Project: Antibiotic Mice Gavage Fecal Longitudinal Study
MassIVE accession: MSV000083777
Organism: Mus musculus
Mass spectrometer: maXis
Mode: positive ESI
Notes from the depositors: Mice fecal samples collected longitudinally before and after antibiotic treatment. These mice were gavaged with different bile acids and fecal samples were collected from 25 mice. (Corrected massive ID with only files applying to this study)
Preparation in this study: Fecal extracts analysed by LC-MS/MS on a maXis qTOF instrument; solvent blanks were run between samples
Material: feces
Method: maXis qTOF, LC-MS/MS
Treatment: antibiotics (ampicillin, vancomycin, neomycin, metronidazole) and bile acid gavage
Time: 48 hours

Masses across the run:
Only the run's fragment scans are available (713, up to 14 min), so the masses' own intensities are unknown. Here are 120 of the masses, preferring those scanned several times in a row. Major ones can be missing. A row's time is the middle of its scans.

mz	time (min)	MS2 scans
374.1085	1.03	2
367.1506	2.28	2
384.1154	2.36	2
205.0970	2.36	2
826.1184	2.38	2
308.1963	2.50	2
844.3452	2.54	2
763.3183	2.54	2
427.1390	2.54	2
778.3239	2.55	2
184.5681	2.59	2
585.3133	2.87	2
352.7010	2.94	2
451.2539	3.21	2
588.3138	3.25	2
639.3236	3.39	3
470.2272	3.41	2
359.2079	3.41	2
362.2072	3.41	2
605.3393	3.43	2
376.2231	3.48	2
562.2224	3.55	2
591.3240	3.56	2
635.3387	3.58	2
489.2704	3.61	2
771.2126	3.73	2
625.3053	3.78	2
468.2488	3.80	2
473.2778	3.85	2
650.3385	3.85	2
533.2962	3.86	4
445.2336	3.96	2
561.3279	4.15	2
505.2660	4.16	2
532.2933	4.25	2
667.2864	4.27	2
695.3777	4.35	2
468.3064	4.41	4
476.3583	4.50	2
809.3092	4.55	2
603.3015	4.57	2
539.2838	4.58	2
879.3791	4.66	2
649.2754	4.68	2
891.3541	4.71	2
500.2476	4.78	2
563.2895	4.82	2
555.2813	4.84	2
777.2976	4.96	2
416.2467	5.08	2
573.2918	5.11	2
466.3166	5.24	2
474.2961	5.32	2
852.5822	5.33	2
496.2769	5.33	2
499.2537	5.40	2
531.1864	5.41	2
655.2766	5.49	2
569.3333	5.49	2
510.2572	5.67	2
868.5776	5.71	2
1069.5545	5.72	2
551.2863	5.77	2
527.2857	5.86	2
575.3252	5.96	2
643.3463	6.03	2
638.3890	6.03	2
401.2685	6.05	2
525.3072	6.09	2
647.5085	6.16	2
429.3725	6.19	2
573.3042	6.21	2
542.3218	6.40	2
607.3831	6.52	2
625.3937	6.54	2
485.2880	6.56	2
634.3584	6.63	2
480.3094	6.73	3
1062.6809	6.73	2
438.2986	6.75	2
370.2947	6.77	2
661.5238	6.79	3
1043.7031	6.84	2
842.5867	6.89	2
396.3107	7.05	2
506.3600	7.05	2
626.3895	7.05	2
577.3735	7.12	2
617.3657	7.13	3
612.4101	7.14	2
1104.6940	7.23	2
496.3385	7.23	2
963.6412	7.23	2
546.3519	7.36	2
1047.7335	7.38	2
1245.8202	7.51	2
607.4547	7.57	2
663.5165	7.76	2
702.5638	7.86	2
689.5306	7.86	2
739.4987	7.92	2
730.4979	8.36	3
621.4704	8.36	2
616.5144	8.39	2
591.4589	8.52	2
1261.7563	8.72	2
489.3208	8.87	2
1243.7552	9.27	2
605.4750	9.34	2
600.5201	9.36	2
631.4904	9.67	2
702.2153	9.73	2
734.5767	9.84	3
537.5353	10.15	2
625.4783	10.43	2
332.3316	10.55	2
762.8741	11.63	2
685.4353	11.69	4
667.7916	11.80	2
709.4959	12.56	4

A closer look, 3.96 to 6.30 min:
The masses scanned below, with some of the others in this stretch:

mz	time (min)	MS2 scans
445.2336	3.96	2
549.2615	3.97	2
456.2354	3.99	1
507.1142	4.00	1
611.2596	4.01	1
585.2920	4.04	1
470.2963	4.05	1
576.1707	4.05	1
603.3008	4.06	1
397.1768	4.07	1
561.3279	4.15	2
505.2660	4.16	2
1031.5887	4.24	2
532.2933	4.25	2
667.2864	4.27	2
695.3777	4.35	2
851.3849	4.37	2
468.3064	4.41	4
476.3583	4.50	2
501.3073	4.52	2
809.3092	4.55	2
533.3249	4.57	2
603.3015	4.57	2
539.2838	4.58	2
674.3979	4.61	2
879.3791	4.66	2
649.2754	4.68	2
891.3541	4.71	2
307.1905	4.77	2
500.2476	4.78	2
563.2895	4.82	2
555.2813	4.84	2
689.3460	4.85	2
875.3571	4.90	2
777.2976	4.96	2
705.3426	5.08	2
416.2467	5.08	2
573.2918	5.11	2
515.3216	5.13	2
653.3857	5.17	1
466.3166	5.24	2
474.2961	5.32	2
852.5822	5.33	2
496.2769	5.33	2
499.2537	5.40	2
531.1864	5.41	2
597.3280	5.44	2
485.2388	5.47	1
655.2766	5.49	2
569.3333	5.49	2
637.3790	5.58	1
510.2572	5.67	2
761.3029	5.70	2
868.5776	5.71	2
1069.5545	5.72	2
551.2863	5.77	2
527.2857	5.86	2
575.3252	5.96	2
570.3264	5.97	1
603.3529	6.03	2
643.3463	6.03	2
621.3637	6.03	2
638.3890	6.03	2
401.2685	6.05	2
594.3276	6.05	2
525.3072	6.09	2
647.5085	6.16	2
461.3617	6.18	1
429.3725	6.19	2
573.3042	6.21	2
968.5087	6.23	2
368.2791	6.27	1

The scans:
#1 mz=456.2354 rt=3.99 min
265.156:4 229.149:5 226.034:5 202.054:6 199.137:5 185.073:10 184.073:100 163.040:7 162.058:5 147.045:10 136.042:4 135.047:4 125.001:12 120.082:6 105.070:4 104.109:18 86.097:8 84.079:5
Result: Tentative composition C19H39NO9P+. Likely class: Glycerophospholipids.
Structure candidates for C19H38NO9P [M+H]+, most likely first:
- CCCCCC(=O)OC(COC(=O)CCCCO)COP(=O)([O-])OCC[N+](C)(C)C (in silico), p=0.11
- something else, p=0.89
Peak assignments:
- 226.034 C9H8NO6+
- 184.073 C5H15NO4P+
- 86.097 C5H12N+

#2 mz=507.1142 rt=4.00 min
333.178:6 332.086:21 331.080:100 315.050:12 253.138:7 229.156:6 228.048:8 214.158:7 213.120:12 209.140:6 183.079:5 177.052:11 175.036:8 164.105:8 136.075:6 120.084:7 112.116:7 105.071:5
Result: Ion C23H23O13+, likely [M+H]+ of C23H22O13; structure open.
Structure candidates for C23H22O13 [M+H]+, most likely first:
- 7-GlcA tricin, COc1cc(-c2cc(=O)c3c(O)cc(OC4OC(C(=O)O)C(O)C(O)C4O)cc3o2)cc(OC)c1O, p=0.10
- something else, p=0.90
Peak assignments:
- 331.080 C17H15O7+
- 315.050 C16H11O7+
- 183.079 C13H11O+
- 105.071 C8H9+

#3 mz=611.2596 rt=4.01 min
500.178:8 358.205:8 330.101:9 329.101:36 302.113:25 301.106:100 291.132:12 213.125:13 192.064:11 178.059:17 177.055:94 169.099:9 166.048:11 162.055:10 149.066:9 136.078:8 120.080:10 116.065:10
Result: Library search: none. No confident formula. Low-mass fragments fit 120.080 C8H10N+.

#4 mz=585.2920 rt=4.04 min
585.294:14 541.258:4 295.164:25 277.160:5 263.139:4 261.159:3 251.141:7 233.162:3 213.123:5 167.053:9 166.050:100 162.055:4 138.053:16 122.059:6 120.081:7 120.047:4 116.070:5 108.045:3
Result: Tentative composition C30H41N4O8+. This ion alone may not settle the call.
Peak assignments:
- 585.294 C30H41N4O8+ (precursor)
- 295.164 C15H23N2O4+
- 277.160 C20H21O+
- 263.139 C14H19N2O3+
- 213.123 C10H17N2O3+
- 166.050 C8H8NO3+
- 120.081 C8H10N+
- 116.070 C5H10NO2+

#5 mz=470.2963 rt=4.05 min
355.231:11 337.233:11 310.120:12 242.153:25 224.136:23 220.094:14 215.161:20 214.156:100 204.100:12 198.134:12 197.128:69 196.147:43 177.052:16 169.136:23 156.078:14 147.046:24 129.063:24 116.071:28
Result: Tentative composition C22H40N5O6+.
Structure candidates for C22H39N5O6 [M+H]+, most likely first:
- Gln-Leu-Leu-Pro, CC(C)CC(NC(=O)C(N)CCC(N)=O)C(=O)NC(CC(C)C)C(=O)N1CCCC1C(=O)O, p=0.17
- something else, p=0.83
Peak assignments:
- 337.233 C15H33N2O6+
- 197.128 C10H17N2O2+
- 177.052 C8H7N3O2+•
- 116.071 C5H10NO2+

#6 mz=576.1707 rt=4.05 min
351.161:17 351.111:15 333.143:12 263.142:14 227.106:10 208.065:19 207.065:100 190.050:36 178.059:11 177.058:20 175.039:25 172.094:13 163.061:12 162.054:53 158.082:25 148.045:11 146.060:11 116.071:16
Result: Tentative composition C27H30NO13+.
Peak assignments:
- 351.161 C25H21NO+•
- 351.111 C20H17NO5+•
- 333.143 C14H23NO8+•
- 263.142 C19H19O+
- 227.106 C15H15O2+
- 207.065 C11H11O4+
- 190.050 C10H8NO3+
- 177.058 C13H7N+•
- 175.039 C10H7O3+
- 162.054 C9H8NO2+
- 158.082 C7H12NO3+
- 146.060 C9H8NO+
- 116.071 C5H10NO2+

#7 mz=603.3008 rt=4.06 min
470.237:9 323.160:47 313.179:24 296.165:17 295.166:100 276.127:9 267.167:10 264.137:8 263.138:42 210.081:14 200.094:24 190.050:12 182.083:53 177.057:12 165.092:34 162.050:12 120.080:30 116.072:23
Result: Tentative composition C30H43N4O9+.
Peak assignments:
- 470.237 C23H36NO9+
- 323.160 C16H23N2O5+
- 313.179 C20H25O3+
- 296.165 C19H22NO2+
- 295.166 C15H23N2O4+
- 267.167 C9H23N4O5+
- 263.138 C14H19N2O3+
- 200.094 C12H12N2O+•
- 190.050 C10H8NO3+
- 182.083 C12H10N2+•
- 177.057 C13H7N+•
- 162.050 C4H8N3O4+
- 120.080 C8H10N+

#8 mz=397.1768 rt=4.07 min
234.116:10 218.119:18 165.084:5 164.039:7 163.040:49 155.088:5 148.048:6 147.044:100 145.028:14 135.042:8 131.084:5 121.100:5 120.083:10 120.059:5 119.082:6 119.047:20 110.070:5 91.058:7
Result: Ion C22H25N2O5+, likely [M+H]+ of C22H24N2O5; structure open.
Structure candidates for C22H24N2O5 [M+H]+, most likely first:
- O=C(C=Cc1ccc(O)cc1)NCCCCNC(=O)C=Cc1ccc(O)c(O)c1, p=0.34
- something else, p=0.66
Peak assignments:
- 234.116 C16H14N2+•
- 147.044 C9H7O2+
- 145.028 C9H5O2+
- 119.082 C4H11N2O2+

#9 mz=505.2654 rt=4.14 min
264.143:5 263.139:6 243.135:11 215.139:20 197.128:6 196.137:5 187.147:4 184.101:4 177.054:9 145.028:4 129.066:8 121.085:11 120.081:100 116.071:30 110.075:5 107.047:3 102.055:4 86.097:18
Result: Ion C25H37N4O7+, likely [M+H]+ of C25H36N4O7; structure open. Likely class: Carboxylic acids and derivatives.
Peak assignments:
- 263.139 C14H19N2O3+
- 243.135 C11H19N2O4+
- 215.139 C10H19N2O3+
- 197.128 C10H17N2O2+
- 177.054 C10H9O3+
- 145.028 C9H5O2+
- 129.066 C5H9N2O2+
- 120.081 C8H10N+
- 116.071 C5H10NO2+
- 86.097 C5H12N+

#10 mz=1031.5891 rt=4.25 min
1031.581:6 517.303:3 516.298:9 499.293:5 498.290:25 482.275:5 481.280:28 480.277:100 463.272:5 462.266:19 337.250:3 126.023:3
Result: Ion formula C52H91N2O14S2+; adduct and structure open. Likely class: Steroids and steroid derivatives.

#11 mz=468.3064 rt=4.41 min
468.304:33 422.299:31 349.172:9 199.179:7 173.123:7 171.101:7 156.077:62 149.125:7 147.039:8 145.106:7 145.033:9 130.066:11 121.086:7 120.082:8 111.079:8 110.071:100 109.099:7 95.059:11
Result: Ion formula C24H42N3O6+; adduct and structure open. Likely class: Carboxylic acids and derivatives.
Structure candidates for C24H41N3O6 [M+H]+, most likely first:
- CCCCCCCCC1OOC(CCCCCCCC(=O)NC(Cc2cnc[nH]2)C(=O)O)O1 (in silico), p=0.12
- something else, p=0.88
Peak assignments:
- 468.304 C24H42N3O6+ (precursor)
- 422.299 C23H40N3O4+ loss of CH2O2
- 171.101 C9H15O3+
- 156.077 C6H10N3O2+
- 121.086 C5H13O3+
- 110.071 C5H8N3+

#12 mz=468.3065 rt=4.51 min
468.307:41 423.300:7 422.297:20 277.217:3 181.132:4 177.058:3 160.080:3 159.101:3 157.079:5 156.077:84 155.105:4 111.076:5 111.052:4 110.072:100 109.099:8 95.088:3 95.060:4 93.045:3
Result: Ion C24H42N3O6+, likely [M+H]+ of C24H41N3O6; structure open.
Peak assignments:
- 468.307 C24H42N3O6+ (precursor)
- 156.077 C6H10N3O2+
- 95.060 C5H7N2+

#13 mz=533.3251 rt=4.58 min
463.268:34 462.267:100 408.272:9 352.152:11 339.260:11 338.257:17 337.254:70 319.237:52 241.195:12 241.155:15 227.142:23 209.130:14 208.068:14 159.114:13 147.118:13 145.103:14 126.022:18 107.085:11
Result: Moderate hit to Taurocholic acid, CC12C(O)CC3C(C(O)CC4CC(O)CCC43C)C1CCC2C(C)CCC(=O)NCCS(=O)(=O)O; C26H45NO7S as [M+NH4]+. The formula is firmer than the structure. Belongs to Lipids and lipid-like molecules / Steroids and steroid derivatives.
Peak assignments:
- 462.267 C26H40NO4S+
- 337.254 C21H37OS+
- 319.237 C19H31N2O2+
- 241.195 C18H25+
- 241.155 C12H21N2O3+
- 227.142 C16H19O+
- 209.130 C8H21N2O2S+
- 126.022 C2H8NO3S+
- 107.085 C8H11+

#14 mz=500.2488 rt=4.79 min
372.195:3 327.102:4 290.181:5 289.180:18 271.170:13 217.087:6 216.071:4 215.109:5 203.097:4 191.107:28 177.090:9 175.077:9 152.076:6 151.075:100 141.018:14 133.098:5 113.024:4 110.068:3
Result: Ion C24H38NO10+, likely [M+NH4]+ of C24H34O10; structure open.
Peak assignments:
- 289.180 C18H25O3+
- 271.170 C18H23O2+
- 217.087 C13H13O3+
- 191.107 C12H15O2+
- 177.090 C11H13O2+
- 151.075 C9H11O2+
- 141.018 C6H5O4+

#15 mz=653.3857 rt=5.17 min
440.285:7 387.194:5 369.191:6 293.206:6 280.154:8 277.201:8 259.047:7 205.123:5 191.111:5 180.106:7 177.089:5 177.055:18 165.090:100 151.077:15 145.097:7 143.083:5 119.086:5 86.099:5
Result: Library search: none. No confident formula. Low-mass fragments fit 145.097 C6H13N2O2+, 119.086 C9H11+.

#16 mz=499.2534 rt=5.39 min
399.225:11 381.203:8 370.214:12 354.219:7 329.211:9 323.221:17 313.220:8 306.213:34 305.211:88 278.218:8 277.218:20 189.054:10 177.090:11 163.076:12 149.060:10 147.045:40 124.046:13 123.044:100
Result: Ion C25H39O10+, likely [M+H]+ of C25H38O10; structure open.
Peak assignments:
- 381.203 C24H29O4+
- 370.214 C23H30O4+•
- 329.211 C21H29O3+
- 323.221 C19H31O4+
- 305.211 C19H29O3+
- 277.218 C18H29O2+
- 189.054 C11H9O3+
- 177.090 C11H13O2+
- 163.076 C10H11O2+
- 149.060 C9H9O2+
- 123.044 C7H7O2+

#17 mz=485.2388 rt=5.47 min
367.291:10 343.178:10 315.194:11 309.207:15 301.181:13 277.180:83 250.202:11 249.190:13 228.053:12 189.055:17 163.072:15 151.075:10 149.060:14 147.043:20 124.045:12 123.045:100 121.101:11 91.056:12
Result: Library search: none. No confident formula. Neutral losses: C6H8O6 to 309.207. Low-mass fragments fit 123.045 C7H7O2+, 121.101 C9H13+.

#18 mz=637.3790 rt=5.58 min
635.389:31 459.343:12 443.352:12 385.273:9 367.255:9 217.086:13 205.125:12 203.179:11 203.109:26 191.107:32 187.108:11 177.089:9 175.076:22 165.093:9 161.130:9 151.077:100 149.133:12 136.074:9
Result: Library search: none. No confident formula. Low-mass fragments fit 149.133 C11H17+.

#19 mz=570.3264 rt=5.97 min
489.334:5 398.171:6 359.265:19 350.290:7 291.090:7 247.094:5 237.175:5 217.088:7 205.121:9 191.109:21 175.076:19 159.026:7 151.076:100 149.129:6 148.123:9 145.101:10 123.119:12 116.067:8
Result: Tentative composition C29H48NO10+.
Peak assignments:
- 350.290 C18H40NO5+
- 205.121 C13H17O2+
- 175.076 C11H11O2+
- 151.076 C9H11O2+
- 145.101 C11H13+

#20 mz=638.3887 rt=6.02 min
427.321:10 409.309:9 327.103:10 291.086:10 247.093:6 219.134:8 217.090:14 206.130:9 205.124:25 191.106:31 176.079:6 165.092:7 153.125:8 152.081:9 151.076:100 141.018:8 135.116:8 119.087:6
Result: Ion C34H56NO10+, likely [M+NH4]+ of C34H52O10; structure open. Likely class: Prenol lipids.
Peak assignments:
- 427.321 C28H43O3+
- 409.309 C28H41O2+
- 291.086 C15H15O6+
- 217.090 C16H11N+•
- 191.106 C12H15O2+
- 151.076 C9H11O2+
- 141.018 C6H5O4+
- 135.116 C10H15+

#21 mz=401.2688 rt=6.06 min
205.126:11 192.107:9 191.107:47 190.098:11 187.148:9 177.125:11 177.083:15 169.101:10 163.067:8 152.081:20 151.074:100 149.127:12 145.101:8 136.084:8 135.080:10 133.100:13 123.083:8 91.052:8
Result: Tentative composition C25H37O4+.

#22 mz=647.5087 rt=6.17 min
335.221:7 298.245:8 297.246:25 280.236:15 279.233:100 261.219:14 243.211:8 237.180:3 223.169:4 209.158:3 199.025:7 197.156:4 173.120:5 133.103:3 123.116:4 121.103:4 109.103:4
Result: Tentative composition C36H71O9+.
Peak assignments:
- 335.221 C20H31O4+
- 279.233 C18H31O2+
- 261.219 C18H29O+
- 243.211 C18H27+
- 123.116 C9H15+

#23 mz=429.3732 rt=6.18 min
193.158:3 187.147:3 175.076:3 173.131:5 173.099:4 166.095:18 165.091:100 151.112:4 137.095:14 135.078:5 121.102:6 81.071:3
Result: Ion formula C29H49O2+; adduct and structure open. A better scan would help confirm this.
Peak assignments:
- 173.131 C13H17+
- 165.091 C10H13O2+

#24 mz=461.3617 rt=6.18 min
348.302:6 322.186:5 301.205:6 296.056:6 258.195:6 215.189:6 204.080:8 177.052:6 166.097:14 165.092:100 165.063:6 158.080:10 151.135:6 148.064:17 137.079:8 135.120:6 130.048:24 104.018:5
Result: Ion C29H49O4+, likely [M+H]+ of C29H48O4; structure open. Likely class: Prenol lipids.
Structure candidates for C29H48O4 [M+H]+, most likely first:
- 13'-carboxy-alpha-tocopherol, Cc1c(C)c2c(c(C)c1O)CCC(C)(CCCC(C)CCCC(C)CCCC(C)C(=O)O)O2, p=0.34
- something else, p=0.66
Peak assignments:
- 165.092 C10H13O2+

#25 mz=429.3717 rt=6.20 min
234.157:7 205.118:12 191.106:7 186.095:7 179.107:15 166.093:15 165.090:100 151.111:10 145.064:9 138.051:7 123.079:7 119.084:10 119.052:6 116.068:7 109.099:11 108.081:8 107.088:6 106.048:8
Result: Tentative composition C29H49O2+.

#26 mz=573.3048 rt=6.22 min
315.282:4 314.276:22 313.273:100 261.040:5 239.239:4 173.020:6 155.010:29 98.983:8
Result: Probably LPI 16:0, C25H49O12P, as [M+H]+.
Peak assignments:
- 313.273 C19H37O3+
- 261.040 C13H9O6+
- 155.010 C3H8O5P+
- 98.983 H4O4P+

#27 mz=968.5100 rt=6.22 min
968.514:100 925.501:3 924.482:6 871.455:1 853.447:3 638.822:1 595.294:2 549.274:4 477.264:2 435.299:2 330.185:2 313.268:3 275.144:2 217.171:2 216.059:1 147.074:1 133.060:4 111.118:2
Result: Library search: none. No confident formula. Neutral losses: HNCO to 925.501. Low-mass fragments fit 111.118 C8H15+.

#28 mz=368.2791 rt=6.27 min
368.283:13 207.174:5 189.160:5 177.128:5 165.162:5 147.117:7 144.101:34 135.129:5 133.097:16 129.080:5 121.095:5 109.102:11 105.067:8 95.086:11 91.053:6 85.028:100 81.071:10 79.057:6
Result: Ion formula C21H38NO4+; adduct and structure open. A better scan would help confirm this.
Peak assignments:
- 368.283 C21H38NO4+ (precursor)
- 207.174 C14H23O+
- 177.128 C12H17O+
- 147.117 C11H15+
- 109.102 C8H13+
- 95.086 C7H11+
- 85.028 C4H5O2+

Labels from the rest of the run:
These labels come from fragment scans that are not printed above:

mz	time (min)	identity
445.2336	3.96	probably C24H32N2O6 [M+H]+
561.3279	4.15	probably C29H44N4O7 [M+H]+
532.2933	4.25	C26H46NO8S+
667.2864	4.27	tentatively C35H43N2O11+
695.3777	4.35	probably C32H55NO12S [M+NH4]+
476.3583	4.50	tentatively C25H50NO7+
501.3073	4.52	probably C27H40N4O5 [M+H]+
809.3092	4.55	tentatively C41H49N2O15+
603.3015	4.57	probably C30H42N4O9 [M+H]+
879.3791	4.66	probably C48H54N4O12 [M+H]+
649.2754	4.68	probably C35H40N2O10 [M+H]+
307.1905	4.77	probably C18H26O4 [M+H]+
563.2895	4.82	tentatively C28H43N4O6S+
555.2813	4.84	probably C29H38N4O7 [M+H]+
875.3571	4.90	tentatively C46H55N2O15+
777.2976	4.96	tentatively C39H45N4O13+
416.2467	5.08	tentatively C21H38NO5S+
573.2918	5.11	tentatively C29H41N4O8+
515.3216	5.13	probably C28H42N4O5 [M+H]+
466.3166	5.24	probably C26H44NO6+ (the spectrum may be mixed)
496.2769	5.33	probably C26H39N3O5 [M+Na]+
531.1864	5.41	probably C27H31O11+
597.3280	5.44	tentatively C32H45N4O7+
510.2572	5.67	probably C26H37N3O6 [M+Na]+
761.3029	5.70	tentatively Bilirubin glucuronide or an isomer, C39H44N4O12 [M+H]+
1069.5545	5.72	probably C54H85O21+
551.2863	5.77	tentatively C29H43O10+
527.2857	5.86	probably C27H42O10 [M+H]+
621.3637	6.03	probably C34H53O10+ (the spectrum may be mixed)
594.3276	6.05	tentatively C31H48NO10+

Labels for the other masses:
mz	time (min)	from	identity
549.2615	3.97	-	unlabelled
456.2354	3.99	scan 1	tentatively C19H39NO9P+
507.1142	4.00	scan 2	probably C23H22O13 [M+H]+
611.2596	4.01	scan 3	unlabelled
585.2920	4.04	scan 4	tentatively C30H41N4O8+
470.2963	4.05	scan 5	tentatively C22H40N5O6+
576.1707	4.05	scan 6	tentatively C27H30NO13+
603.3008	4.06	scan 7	tentatively C30H43N4O9+
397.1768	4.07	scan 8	probably C22H24N2O5 [M+H]+
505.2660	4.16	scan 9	probably C25H36N4O7 [M+H]+
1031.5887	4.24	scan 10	C52H91N2O14S2+
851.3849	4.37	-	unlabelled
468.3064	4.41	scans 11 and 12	probably C24H41N3O6 [M+H]+
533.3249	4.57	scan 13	tentatively Taurocholic acid or an isomer, C26H45NO7S [M+NH4]+
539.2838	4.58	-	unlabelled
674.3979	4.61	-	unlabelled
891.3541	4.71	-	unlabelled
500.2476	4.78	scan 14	probably C24H34O10 [M+NH4]+
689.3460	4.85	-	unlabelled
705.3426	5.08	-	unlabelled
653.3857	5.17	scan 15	unlabelled
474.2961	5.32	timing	probably [M+H]+ of the molecule that gives 496.2769 (C26H39N3O5)
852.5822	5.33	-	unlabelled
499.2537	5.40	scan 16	probably C25H38O10 [M+H]+
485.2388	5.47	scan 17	unlabelled
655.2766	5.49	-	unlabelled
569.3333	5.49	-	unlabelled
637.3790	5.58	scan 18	unlabelled
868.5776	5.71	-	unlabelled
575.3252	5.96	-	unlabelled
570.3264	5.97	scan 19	tentatively C29H48NO10+
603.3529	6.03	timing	probably [M+H-H2O]+ of the molecule that gives 638.3890 (C34H52O10)
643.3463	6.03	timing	probably [M+Na]+ of the molecule that gives 638.3890 (C34H52O10)
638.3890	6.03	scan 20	probably C34H52O10 [M+NH4]+
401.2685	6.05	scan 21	tentatively C25H37O4+
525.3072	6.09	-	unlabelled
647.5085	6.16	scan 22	tentatively C36H71O9+
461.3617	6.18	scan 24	probably C29H48O4 [M+H]+
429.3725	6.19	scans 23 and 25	probably C29H49O2+
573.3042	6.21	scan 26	likely LPI 16:0, C25H49O12P [M+H]+
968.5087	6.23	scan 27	unlabelled
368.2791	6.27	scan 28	probably C21H38NO4+

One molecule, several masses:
- At 5.33 min, 2 masses probably come from one molecule, C26H39N3O5: 496.2769 [M+Na]+ and 474.2961 [M+H]+.
- At 6.03 min, 3 masses probably come from one molecule, C34H52O10: 638.3890 [M+NH4]+, 643.3463 [M+Na]+ and 603.3529 [M+H-H2O]+.